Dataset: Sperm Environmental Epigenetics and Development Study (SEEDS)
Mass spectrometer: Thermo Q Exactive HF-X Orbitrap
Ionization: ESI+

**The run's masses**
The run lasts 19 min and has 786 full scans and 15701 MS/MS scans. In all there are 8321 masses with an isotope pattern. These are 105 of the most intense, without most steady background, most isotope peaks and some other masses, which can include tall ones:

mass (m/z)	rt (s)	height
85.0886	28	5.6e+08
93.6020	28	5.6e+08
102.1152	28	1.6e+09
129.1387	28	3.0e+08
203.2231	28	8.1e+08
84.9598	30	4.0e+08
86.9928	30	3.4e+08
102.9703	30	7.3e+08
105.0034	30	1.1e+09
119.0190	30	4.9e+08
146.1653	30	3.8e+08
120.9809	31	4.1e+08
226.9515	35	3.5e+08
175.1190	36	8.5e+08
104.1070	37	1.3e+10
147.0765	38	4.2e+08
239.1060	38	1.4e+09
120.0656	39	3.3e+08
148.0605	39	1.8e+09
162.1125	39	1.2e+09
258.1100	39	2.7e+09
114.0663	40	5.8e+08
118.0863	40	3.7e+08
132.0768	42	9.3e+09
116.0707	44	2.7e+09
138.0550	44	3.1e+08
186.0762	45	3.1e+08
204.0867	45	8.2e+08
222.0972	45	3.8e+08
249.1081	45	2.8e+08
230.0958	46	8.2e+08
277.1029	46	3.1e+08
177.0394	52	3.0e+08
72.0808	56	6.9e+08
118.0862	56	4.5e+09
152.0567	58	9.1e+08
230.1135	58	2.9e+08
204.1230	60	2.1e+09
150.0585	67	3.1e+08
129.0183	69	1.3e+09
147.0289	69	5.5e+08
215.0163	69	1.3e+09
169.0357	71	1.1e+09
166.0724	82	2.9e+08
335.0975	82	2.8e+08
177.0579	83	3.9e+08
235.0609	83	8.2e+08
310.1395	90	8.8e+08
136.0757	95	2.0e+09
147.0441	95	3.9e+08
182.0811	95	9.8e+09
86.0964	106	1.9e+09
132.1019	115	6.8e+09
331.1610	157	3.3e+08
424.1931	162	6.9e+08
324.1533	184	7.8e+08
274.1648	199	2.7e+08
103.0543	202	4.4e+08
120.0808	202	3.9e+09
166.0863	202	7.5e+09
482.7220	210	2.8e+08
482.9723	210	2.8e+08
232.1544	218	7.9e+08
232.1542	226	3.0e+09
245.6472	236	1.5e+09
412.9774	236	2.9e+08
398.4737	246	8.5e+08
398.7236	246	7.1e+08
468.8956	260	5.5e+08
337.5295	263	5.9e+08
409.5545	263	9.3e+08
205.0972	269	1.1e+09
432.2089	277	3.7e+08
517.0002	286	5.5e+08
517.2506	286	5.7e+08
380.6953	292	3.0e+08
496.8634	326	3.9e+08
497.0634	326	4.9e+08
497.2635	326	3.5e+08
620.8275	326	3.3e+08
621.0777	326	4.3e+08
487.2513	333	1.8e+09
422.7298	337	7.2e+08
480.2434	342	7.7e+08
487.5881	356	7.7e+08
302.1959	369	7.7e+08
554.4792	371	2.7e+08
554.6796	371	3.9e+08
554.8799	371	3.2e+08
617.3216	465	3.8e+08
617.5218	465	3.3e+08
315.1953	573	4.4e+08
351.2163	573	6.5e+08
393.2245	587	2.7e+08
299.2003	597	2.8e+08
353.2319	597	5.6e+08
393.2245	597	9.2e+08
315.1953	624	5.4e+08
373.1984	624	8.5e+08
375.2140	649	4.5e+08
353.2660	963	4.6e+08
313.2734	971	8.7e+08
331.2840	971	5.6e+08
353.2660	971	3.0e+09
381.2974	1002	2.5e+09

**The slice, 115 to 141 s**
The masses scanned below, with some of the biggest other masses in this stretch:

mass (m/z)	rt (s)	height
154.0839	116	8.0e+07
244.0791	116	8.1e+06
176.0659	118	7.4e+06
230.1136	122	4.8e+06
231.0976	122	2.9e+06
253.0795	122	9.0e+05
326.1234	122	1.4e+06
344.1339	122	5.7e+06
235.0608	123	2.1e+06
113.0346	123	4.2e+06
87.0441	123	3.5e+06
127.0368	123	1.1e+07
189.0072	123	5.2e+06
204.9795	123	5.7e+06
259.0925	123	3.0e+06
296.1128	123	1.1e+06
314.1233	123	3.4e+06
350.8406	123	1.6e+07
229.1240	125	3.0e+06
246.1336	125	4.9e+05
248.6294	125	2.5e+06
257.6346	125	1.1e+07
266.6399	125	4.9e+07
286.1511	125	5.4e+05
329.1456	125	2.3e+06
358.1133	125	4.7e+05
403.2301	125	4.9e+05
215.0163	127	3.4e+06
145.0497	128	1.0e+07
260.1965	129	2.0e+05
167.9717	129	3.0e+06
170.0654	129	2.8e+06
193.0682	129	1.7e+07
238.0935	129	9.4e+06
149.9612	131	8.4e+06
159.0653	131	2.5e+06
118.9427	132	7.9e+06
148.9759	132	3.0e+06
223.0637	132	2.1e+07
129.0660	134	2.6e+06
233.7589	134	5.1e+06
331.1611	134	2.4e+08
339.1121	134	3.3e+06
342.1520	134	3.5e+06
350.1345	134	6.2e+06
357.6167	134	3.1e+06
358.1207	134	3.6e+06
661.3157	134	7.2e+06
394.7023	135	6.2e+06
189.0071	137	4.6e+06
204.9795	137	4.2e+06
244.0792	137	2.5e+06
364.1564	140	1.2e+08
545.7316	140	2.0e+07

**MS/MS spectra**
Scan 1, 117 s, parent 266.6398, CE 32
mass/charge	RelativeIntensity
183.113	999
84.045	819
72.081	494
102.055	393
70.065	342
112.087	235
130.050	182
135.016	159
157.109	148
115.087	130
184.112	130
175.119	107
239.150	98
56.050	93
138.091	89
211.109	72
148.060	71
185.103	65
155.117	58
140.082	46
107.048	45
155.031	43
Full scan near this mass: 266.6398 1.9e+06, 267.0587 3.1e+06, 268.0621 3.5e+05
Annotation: Reads as multiply charged ion. Another ion of the same compound would help confirm this. (p = 0.90) The spectrum may be mixed.

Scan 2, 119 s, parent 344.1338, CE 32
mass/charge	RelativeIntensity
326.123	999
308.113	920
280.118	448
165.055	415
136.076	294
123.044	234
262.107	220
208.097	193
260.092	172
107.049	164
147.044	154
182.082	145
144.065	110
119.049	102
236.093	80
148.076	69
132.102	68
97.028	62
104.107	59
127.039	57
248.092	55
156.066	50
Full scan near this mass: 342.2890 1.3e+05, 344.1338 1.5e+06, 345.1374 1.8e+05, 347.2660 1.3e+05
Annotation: C15H22NO8+; most likely C15H21NO8 as [M+H]+. No structure assigned. (p = 0.96).
Peak formulas, by exact mass:
- 97.028: C5H5O2+
- 104.107: C5H14NO+
- 107.049: C7H7O+
- 119.049: C8H7O+
- 123.044: C7H7O2+
- 127.039: C6H7O3+
- 132.102: C6H14NO2+
- 136.076: C8H10NO+
- 144.065: C6H10NO3+
- 147.044: C9H7O2+
- 148.076: C9H10NO+
- 156.066: C7H10NO3+
- 165.055: C9H9O3+
- 182.082: C9H12NO3+
- 208.097: C11H14NO3+
- 236.093: C12H14NO4+
- 248.092: C13H14NO4+
- 260.092: C14H14NO4+
- 262.107: C14H16NO4+
- 280.118: C14H18NO5+
- 308.113: C15H18NO6+
- 326.123: C15H20NO7+
Possible structures for C15H21NO8 [M+H]+ (probability):
- 18% N-(1-deoxy-fructopyranos-1-yl)-tyrosine betaine, O=C(O)C(Cc1ccc(O)cc1)NCC1(O)OCC(O)C(O)C1O
- 17% N-Fructosyl tyrosine, O=C(O)C(Cc1ccc(O)cc1)NCC1(O)OC(CO)C(O)C1O
- 3% O=C(O)C(Cc1ccc(O)cc1)NCC(=O)C(O)C(O)C(O)CO
- 62% other

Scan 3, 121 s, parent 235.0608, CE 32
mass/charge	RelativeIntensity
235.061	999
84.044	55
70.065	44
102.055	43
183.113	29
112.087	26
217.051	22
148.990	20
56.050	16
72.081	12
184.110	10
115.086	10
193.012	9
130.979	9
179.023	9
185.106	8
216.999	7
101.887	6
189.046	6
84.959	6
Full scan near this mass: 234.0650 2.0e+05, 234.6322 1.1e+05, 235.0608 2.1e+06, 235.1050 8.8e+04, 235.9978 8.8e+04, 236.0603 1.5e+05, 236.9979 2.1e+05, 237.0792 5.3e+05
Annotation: Reads as iron adduct ion (FeC6H17N3O3+). This scan alone may not settle the call. (p = 0.80)

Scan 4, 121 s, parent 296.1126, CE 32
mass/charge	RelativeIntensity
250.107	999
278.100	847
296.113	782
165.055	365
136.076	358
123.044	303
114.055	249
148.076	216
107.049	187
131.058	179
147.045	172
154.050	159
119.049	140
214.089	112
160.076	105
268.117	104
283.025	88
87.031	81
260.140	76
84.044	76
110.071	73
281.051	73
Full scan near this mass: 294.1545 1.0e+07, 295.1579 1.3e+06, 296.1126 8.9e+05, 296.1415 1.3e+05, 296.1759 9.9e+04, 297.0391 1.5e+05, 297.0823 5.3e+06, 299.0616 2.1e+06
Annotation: Ion formula C14H18NO6+; adduct and structure open. (p = 0.99). Class: Carboxylic acids and derivatives.
Peak formulas, by exact mass:
- 84.044: C4H6NO+
- 107.049: C7H7O+
- 114.055: C5H8NO2+
- 119.049: C8H7O+
- 123.044: C7H7O2+
- 136.076: C8H10NO+
- 147.045: C9H7O2+
- 148.076: C9H10NO+
- 154.050: C7H8NO3+
- 160.076: C10H10NO+
- 165.055: C9H9O3+
- 250.107: C13H16NO4+
- 296.113: C14H18NO6+ precursor

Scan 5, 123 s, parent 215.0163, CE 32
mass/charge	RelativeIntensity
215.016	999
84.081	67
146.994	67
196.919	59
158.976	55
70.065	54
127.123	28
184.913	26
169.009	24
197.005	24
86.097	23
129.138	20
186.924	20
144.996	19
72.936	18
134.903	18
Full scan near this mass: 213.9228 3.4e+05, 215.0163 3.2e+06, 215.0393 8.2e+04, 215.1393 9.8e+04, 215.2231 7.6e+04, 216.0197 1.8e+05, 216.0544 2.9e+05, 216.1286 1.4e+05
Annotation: Reads as inorganic or metal-containing ion. This scan alone may not settle the call. (p = 0.78)

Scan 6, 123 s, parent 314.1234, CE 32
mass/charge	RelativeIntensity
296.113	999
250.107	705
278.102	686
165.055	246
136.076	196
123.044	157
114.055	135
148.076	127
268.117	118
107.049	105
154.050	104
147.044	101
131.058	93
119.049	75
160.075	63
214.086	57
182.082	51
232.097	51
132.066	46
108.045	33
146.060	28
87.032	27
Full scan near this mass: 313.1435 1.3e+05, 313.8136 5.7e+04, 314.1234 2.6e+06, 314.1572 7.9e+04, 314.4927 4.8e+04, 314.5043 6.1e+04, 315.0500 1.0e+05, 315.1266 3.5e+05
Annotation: C14H20NO7+; most likely C14H19NO7 as [M+H]+. No structure assigned. (p = 0.99).
Peak formulas, by exact mass:
- 107.049: C7H7O+
- 114.055: C5H8NO2+
- 119.049: C8H7O+
- 123.044: C7H7O2+
- 132.066: C5H10NO3+
- 136.076: C8H10NO+
- 147.044: C9H7O2+
- 148.076: C9H10NO+
- 154.050: C7H8NO3+
- 160.075: C10H10NO+
- 165.055: C9H9O3+
- 182.082: C9H12NO3+
- 214.086: C13H12NO2+
- 232.097: C13H14NO3+
- 250.107: C13H16NO4+
- 268.117: C13H18NO5+
- 278.102: C14H16NO5+
- 296.113: C14H18NO6+
Possible structures for C14H19NO7 [M+H]+ (probability):
- 13% O=C(O)C(Cc1ccc(O)cc1)NCC1(O)OCC(O)C1O (in silico)
- 6% O=C(O)C(Cc1ccc(O)cc1)NCC(=O)C(O)C(O)CO (in silico)
- 81% other

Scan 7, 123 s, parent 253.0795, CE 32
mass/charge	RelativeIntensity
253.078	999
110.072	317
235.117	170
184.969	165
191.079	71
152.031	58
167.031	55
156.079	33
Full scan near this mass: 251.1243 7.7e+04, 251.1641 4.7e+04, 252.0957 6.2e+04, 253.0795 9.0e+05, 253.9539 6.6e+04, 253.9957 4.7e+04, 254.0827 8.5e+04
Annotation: Ion formula C9H14N2NaO5+; adduct and structure open. Another ion of the same compound would help confirm this. (p = 0.98).
Peak formulas, by exact mass:
- 152.031: C5H7NNaO3+
- 167.031: C6H8NaO4+
- 191.079: C8H12N2NaO2+
- 253.078: C9H14N2NaO5+ precursor

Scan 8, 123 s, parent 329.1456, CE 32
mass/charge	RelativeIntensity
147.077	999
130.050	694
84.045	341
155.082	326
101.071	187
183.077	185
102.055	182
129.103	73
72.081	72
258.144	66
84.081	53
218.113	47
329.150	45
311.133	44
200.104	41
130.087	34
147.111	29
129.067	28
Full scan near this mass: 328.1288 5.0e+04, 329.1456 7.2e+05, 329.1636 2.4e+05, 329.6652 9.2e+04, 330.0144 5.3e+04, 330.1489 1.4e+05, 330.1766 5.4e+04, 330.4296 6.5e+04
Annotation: Ion formula C13H21N4O6+; adduct and structure open. (p = 1.00).
Peak formulas, by exact mass:
- 72.081: C4H10N+
- 84.045: C4H6NO+
- 84.081: C5H10N+
- 101.071: C4H9N2O+
- 102.055: C4H8NO2+
- 129.103: C6H13N2O+
- 130.050: C5H8NO3+
- 147.077: C5H11N2O3+
- 155.082: C7H11N2O2+
- 183.077: C8H11N2O3+
- 200.104: C8H14N3O3+
- 218.113: C8H16N3O4+
Possible structures (probability):
- 8% CC(NC(=O)C1CCC(=O)N1)C(=O)NC(CCC(N)=O)C(=O)O as [M+H]+ (in silico)
- 7% Glu-Ala-Gln, CC(NC(=O)C(N)CCC(=O)O)C(=O)NC(CCC(N)=O)C(=O)O as [M+H-H2O]+
- 85% other

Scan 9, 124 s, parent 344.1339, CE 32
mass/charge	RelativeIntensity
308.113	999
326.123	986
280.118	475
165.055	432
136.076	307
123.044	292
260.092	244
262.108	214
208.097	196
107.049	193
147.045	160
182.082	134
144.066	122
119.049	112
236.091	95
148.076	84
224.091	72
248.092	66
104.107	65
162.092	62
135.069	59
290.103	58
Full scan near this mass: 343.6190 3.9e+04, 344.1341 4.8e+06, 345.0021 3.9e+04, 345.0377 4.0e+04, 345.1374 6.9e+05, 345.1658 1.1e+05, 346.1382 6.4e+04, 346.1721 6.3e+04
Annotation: C15H22NO8+; most likely C15H21NO8 as [M+H]+. No structure assigned. (p = 0.96).
Peak formulas, by exact mass:
- 104.107: C5H14NO+
- 107.049: C7H7O+
- 119.049: C8H7O+
- 123.044: C7H7O2+
- 136.076: C8H10NO+
- 144.066: C6H10NO3+
- 147.045: C9H7O2+
- 148.076: C9H10NO+
- 162.092: C10H12NO+
- 165.055: C9H9O3+
- 182.082: C9H12NO3+
- 208.097: C11H14NO3+
- 224.091: C11H14NO4+
- 236.091: C12H14NO4+
- 248.092: C13H14NO4+
- 260.092: C14H14NO4+
- 262.108: C14H16NO4+
- 280.118: C14H18NO5+
- 290.103: C15H16NO5+
- 308.113: C15H18NO6+
- 326.123: C15H20NO7+
Possible structures for C15H21NO8 [M+H]+ (probability):
- 18% N-(1-deoxy-fructopyranos-1-yl)-tyrosine betaine, O=C(O)C(Cc1ccc(O)cc1)NCC1(O)OCC(O)C(O)C1O
- 17% N-Fructosyl tyrosine, O=C(O)C(Cc1ccc(O)cc1)NCC1(O)OC(CO)C(O)C1O
- 3% O=C(O)C(Cc1ccc(O)cc1)NCC(=O)C(O)C(O)C(O)CO
- 62% other

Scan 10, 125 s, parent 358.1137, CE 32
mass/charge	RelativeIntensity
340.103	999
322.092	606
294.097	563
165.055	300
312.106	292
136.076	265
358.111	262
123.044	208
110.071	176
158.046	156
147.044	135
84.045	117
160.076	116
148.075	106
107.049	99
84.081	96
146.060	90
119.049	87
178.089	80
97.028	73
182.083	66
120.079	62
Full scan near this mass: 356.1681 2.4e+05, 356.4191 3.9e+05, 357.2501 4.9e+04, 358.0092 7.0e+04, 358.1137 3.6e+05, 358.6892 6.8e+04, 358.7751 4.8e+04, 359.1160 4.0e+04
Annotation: C15H20NO9+; most likely C15H19NO9 as [M+H]+. No structure assigned. (p = 0.98).
Peak formulas, by exact mass:
- 84.045: C4H6NO+
- 84.081: C5H10N+
- 97.028: C5H5O2+
- 107.049: C7H7O+
- 119.049: C8H7O+
- 123.044: C7H7O2+
- 136.076: C8H10NO+
- 146.060: C9H8NO+
- 147.044: C9H7O2+
- 148.075: C9H10NO+
- 158.046: C6H8NO4+
- 160.076: C10H10NO+
- 165.055: C9H9O3+
- 294.097: C14H16NO6+
- 322.092: C15H16NO7+
- 340.103: C15H18NO8+
- 358.111: C15H20NO9+ precursor
Possible structures for C15H19NO9 [M+H]+ (probability):
- 16% O=C(O)C(Cc1ccc(O)cc1)NC(=O)C1OC(O)C(O)C(O)C1O (in silico)
- 84% other

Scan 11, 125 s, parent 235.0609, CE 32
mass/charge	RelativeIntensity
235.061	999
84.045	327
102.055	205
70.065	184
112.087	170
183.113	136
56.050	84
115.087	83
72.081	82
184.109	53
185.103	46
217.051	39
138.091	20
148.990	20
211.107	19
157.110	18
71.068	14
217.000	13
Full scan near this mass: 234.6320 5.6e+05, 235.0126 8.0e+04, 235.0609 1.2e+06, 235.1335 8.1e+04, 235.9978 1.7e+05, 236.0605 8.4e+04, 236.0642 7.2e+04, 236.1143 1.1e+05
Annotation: Reads as iron adduct ion (FeC6H17N3O3+). This scan alone may not settle the call. (p = 0.80)

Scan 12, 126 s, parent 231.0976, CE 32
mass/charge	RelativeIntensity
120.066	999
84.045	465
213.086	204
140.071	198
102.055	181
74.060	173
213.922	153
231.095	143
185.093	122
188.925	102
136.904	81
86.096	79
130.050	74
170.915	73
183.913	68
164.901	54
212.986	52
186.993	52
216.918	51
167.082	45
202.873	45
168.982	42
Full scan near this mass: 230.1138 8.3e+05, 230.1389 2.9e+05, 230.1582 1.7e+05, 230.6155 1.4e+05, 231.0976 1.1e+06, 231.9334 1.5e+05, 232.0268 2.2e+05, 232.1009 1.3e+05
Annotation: Ion formula C9H15N2O5+; adduct and structure open. (p = 1.00).
Peak formulas, by exact mass:
- 74.060: C3H8NO+
- 84.045: C4H6NO+
- 86.096: C5H12N+
- 102.055: C4H8NO2+
- 120.066: C4H10NO3+
- 130.050: C5H8NO3+
- 140.071: C7H10NO2+
- 167.082: C8H11N2O2+
- 185.093: C8H13N2O3+
- 213.086: C9H13N2O4+
Possible structures (probability):
- 25% CC(O)C(NC(=O)C1CCC(=O)N1)C(=O)O as [M+H]+
- 20% Glu-Thr, CC(O)C(NC(=O)C(N)CCC(=O)O)C(=O)O as [M+H-H2O]+
- 4% gamma-glutamylthreonine, CC(O)C(NC(=O)CCC(N)C(=O)O)C(=O)O as [M+H-H2O]+
- 51% other

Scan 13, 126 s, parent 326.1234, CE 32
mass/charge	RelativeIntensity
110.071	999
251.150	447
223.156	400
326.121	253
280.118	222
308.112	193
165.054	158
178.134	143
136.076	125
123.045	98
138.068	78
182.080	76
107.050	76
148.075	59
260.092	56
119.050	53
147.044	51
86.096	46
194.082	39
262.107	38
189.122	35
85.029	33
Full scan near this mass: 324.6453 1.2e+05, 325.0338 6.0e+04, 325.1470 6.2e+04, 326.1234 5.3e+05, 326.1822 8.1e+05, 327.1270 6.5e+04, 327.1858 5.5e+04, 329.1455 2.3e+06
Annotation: Appears at about the same time as scan 2, and the two masses fit one molecule, C15H21NO8, as [M+H]+ there and [M+H-H2O]+ here. So this ion is probably C15H20NO7+.

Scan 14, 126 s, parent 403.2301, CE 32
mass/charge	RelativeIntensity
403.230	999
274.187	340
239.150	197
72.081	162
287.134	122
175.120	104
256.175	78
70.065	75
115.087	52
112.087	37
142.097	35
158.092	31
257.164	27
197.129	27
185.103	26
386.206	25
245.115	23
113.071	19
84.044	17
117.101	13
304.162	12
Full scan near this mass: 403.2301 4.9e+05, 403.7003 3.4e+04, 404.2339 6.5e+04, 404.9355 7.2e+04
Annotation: Tentatively Val-Arg-Glu, CC(C)C(N)C(=O)NC(CCCN=C(N)N)C(=O)NC(CCC(=O)O)C(=O)O or a related isomer (C16H30N6O6, [M+H]+). (p = 0.52).
Peak formulas, by exact mass:
- 70.065: C4H8N+
- 72.081: C4H10N+
- 84.044: C4H6NO+
- 112.087: C5H10N3+
- 113.071: C5H9N2O+
- 115.087: C5H11N2O+
- 142.097: C6H12N3O+
- 158.092: C6H12N3O2+
- 175.120: C6H15N4O2+
- 185.103: C7H13N4O2+
- 197.129: C10H17N2O2+
- 274.187: C11H24N5O3+
- 287.134: C11H19N4O5+
- 403.230: C16H31N6O6+ precursor
Possible structures for C16H30N6O6 [M+H]+ (probability):
- 22% Val-Arg-Glu, CC(C)C(N)C(=O)NC(CCCN=C(N)N)C(=O)NC(CCC(=O)O)C(=O)O
- 78% other

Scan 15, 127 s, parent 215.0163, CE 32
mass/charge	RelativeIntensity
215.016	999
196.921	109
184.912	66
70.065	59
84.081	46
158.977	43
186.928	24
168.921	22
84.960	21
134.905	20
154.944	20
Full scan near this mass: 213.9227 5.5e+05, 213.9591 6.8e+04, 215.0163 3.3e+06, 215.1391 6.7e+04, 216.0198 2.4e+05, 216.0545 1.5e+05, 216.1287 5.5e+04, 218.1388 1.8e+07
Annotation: Reads as inorganic or metal-containing ion. This scan alone may not settle the call. (p = 0.78)

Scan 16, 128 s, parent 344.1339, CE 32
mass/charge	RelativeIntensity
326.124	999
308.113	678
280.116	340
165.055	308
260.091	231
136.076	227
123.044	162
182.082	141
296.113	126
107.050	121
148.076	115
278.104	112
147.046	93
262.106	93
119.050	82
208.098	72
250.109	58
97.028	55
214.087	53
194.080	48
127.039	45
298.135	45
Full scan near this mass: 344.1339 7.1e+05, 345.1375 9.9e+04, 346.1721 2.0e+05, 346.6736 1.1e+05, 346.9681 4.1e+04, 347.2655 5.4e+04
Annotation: C15H22NO8+; most likely C15H21NO8 as [M+H]+. No structure assigned. (p = 0.97).
Peak formulas, by exact mass:
- 97.028: C5H5O2+
- 107.050: C7H7O+
- 119.050: C8H7O+
- 123.044: C7H7O2+
- 127.039: C6H7O3+
- 136.076: C8H10NO+
- 148.076: C9H10NO+
- 165.055: C9H9O3+
- 182.082: C9H12NO3+
- 214.087: C13H12NO2+
- 296.113: C14H18NO6+
- 308.113: C15H18NO6+
- 326.124: C15H20NO7+
Possible structures for C15H21NO8 [M+H]+ (probability):
- 18% N-(1-deoxy-fructopyranos-1-yl)-tyrosine betaine, O=C(O)C(Cc1ccc(O)cc1)NCC1(O)OCC(O)C(O)C1O
- 17% N-Fructosyl tyrosine, O=C(O)C(Cc1ccc(O)cc1)NCC1(O)OC(CO)C(O)C1O
- 3% O=C(O)C(Cc1ccc(O)cc1)NCC(=O)C(O)C(O)C(O)CO
- 62% other

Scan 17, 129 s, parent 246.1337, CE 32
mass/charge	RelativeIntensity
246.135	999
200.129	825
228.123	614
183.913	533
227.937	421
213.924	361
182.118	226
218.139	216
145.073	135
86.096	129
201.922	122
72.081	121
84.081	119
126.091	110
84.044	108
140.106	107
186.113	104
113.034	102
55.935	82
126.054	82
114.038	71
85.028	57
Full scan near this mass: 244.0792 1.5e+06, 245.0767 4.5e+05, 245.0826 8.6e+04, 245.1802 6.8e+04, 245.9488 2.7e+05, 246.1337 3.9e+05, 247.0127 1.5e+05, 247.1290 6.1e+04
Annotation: Tentative composition C11H20NO5+. (p = 0.81).
Peak formulas, by exact mass:
- 72.081: C4H10N+
- 84.044: C4H6NO+
- 84.081: C5H10N+
- 85.028: C4H5O2+
- 86.096: C5H12N+
- 126.091: C7H12NO+
- 182.118: C10H16NO2+
- 186.113: C9H16NO3+
- 200.129: C10H18NO3+
- 218.139: C10H20NO4+
- 228.123: C11H18NO4+
- 246.135: C11H20NO5+ precursor

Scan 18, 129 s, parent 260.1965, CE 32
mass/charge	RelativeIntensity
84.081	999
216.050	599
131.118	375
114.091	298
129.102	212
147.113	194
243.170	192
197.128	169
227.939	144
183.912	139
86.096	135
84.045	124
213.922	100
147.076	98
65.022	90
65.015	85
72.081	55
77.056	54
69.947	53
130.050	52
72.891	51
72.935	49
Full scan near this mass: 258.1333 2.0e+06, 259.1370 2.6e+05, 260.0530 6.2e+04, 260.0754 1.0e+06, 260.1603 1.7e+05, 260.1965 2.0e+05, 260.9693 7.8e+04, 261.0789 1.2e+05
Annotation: Tentative composition C12H26N3O3+. (p = 0.84) Class: Carboxylic acids and derivatives. The spectrum may be mixed.
Peak formulas, by exact mass:
- 72.081: C4H10N+
- 84.045: C4H6NO+
- 84.081: C5H10N+
- 86.096: C5H12N+
- 114.091: C6H12NO+
- 129.102: C6H13N2O+
- 130.050: C5H8NO3+
- 131.118: C6H15N2O+
- 147.076: C5H11N2O3+
- 147.113: C6H15N2O2+
- 197.128: C10H17N2O2+
- 243.170: C12H23N2O3+

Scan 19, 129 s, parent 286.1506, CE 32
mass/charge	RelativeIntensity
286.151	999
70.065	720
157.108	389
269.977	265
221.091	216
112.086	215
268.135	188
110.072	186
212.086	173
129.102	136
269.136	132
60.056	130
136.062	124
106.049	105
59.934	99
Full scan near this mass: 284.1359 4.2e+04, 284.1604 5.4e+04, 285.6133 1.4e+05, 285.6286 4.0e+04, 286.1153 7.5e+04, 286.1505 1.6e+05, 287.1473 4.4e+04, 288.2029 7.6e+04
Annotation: Ion formula C11H20N5O4+; adduct and structure open. This scan alone may not settle the call. (p = 0.97) The spectrum may be mixed.
Peak formulas, by exact mass:
- 70.065: C4H8N+
- 110.072: C5H8N3+
- 112.086: C5H10N3+
- 129.102: C6H13N2O+
- 136.062: C5H6N5+
- 157.108: C6H13N4O+
- 221.091: C9H11N5O2+•
- 286.151: C11H20N5O4+ precursor

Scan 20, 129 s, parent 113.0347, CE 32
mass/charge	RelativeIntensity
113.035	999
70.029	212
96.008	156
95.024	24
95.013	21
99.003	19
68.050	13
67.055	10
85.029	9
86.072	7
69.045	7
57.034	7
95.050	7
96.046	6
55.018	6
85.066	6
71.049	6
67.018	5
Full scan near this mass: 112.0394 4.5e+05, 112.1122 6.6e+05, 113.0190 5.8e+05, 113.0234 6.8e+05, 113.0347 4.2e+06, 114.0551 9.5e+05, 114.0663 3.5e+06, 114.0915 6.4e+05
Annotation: Likely Uracil, O=c1cc[nH]c(=O)[nH]1 or a close isomer (C4H4N2O2, [M+H]+). (p = 0.80).
Peak formulas, by exact mass:
- 70.029: C3H4NO+
- 95.024: C4H3N2O+
- 96.008: C4H2NO2+
- 113.035: C4H5N2O2+ precursor
Possible structures for C4H4N2O2 [M+H]+ (probability):
- 43% Uracil, O=c1cc[nH]c(=O)[nH]1
- 57% other

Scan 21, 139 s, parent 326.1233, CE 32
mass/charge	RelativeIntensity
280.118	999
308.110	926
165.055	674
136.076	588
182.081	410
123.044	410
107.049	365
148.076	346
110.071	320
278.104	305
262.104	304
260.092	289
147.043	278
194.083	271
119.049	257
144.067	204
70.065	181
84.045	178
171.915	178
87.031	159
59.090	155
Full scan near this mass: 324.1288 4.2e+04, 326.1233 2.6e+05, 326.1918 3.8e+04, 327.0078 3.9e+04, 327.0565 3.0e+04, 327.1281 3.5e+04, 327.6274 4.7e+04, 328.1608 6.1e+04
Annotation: This mass peaks at the same time as that of scan 2, and the two masses fit one molecule, C15H21NO8, as [M+H]+ there and [M+H-H2O]+ here. Going by this scan only: Precursor loses CH2O2 to 280.118, C8H13NO5 to 123.044. Low-mass fragments fit 136.076 C8H10NO+, 123.044 C7H7O2+, 107.049 C7H7O+, 84.045 C4H6NO+, 70.065 C4H8N+. Commonly read as 136.076 (tyrosine immonium), 84.045 (glutamate or glutamine fragment), 70.065 (proline immonium), though other structures fit.

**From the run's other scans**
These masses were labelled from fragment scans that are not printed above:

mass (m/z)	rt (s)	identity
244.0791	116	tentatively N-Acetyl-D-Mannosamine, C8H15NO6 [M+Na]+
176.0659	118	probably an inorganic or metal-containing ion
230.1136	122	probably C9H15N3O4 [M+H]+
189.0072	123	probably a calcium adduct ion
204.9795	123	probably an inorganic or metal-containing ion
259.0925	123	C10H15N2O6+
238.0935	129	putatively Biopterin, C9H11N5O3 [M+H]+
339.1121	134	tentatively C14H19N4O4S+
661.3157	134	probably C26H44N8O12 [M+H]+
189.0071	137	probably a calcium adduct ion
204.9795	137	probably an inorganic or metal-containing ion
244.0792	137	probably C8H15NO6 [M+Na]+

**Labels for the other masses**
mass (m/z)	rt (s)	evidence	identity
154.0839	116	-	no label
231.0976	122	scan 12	C9H15N2O5+
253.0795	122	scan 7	probably C9H14N2NaO5+
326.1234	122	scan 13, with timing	probably [M+H-H2O]+ of the molecule that gives 344.1339 (C15H21NO8)
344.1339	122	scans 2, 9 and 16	probably C15H21NO8 [M+H]+
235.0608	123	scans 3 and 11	probably an iron adduct ion
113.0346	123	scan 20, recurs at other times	likely Uracil or an isomer, C4H4N2O2 [M+H]+ (perhaps background, or a peak's tail)
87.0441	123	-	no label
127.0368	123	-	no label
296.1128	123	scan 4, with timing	probably [M+H-H2O]+ of the molecule that gives 314.1233 (C14H19NO7)
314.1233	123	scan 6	probably C14H19NO7 [M+H]+
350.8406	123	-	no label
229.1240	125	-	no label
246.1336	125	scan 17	tentatively C11H20NO5+
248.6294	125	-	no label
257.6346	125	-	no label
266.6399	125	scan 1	probably a multiply charged ion
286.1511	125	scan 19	probably C11H20N5O4+ (the spectrum may be mixed)
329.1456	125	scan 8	C13H21N4O6+
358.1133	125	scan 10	probably C15H19NO9 [M+H]+
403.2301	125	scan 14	tentatively Val-Arg-Glu or an isomer, C16H30N6O6 [M+H]+
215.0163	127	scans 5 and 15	probably an inorganic or metal-containing ion
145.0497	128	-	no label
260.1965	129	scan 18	tentatively C12H26N3O3+ (the spectrum may be mixed)
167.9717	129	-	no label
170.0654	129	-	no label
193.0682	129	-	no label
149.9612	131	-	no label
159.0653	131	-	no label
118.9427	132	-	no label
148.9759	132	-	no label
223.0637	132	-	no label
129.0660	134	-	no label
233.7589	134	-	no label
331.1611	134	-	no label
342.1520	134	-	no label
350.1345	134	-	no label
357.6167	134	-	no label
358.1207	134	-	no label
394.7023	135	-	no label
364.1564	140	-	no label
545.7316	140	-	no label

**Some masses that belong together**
- At 122 s, 2 masses probably come from one molecule, C15H21NO8: 344.1339 [M+H]+ and 326.1234 [M+H-H2O]+.
- At 123 s, 2 masses probably come from one molecule, C14H19NO7: 314.1233 [M+H]+ and 296.1128 [M+H-H2O]+.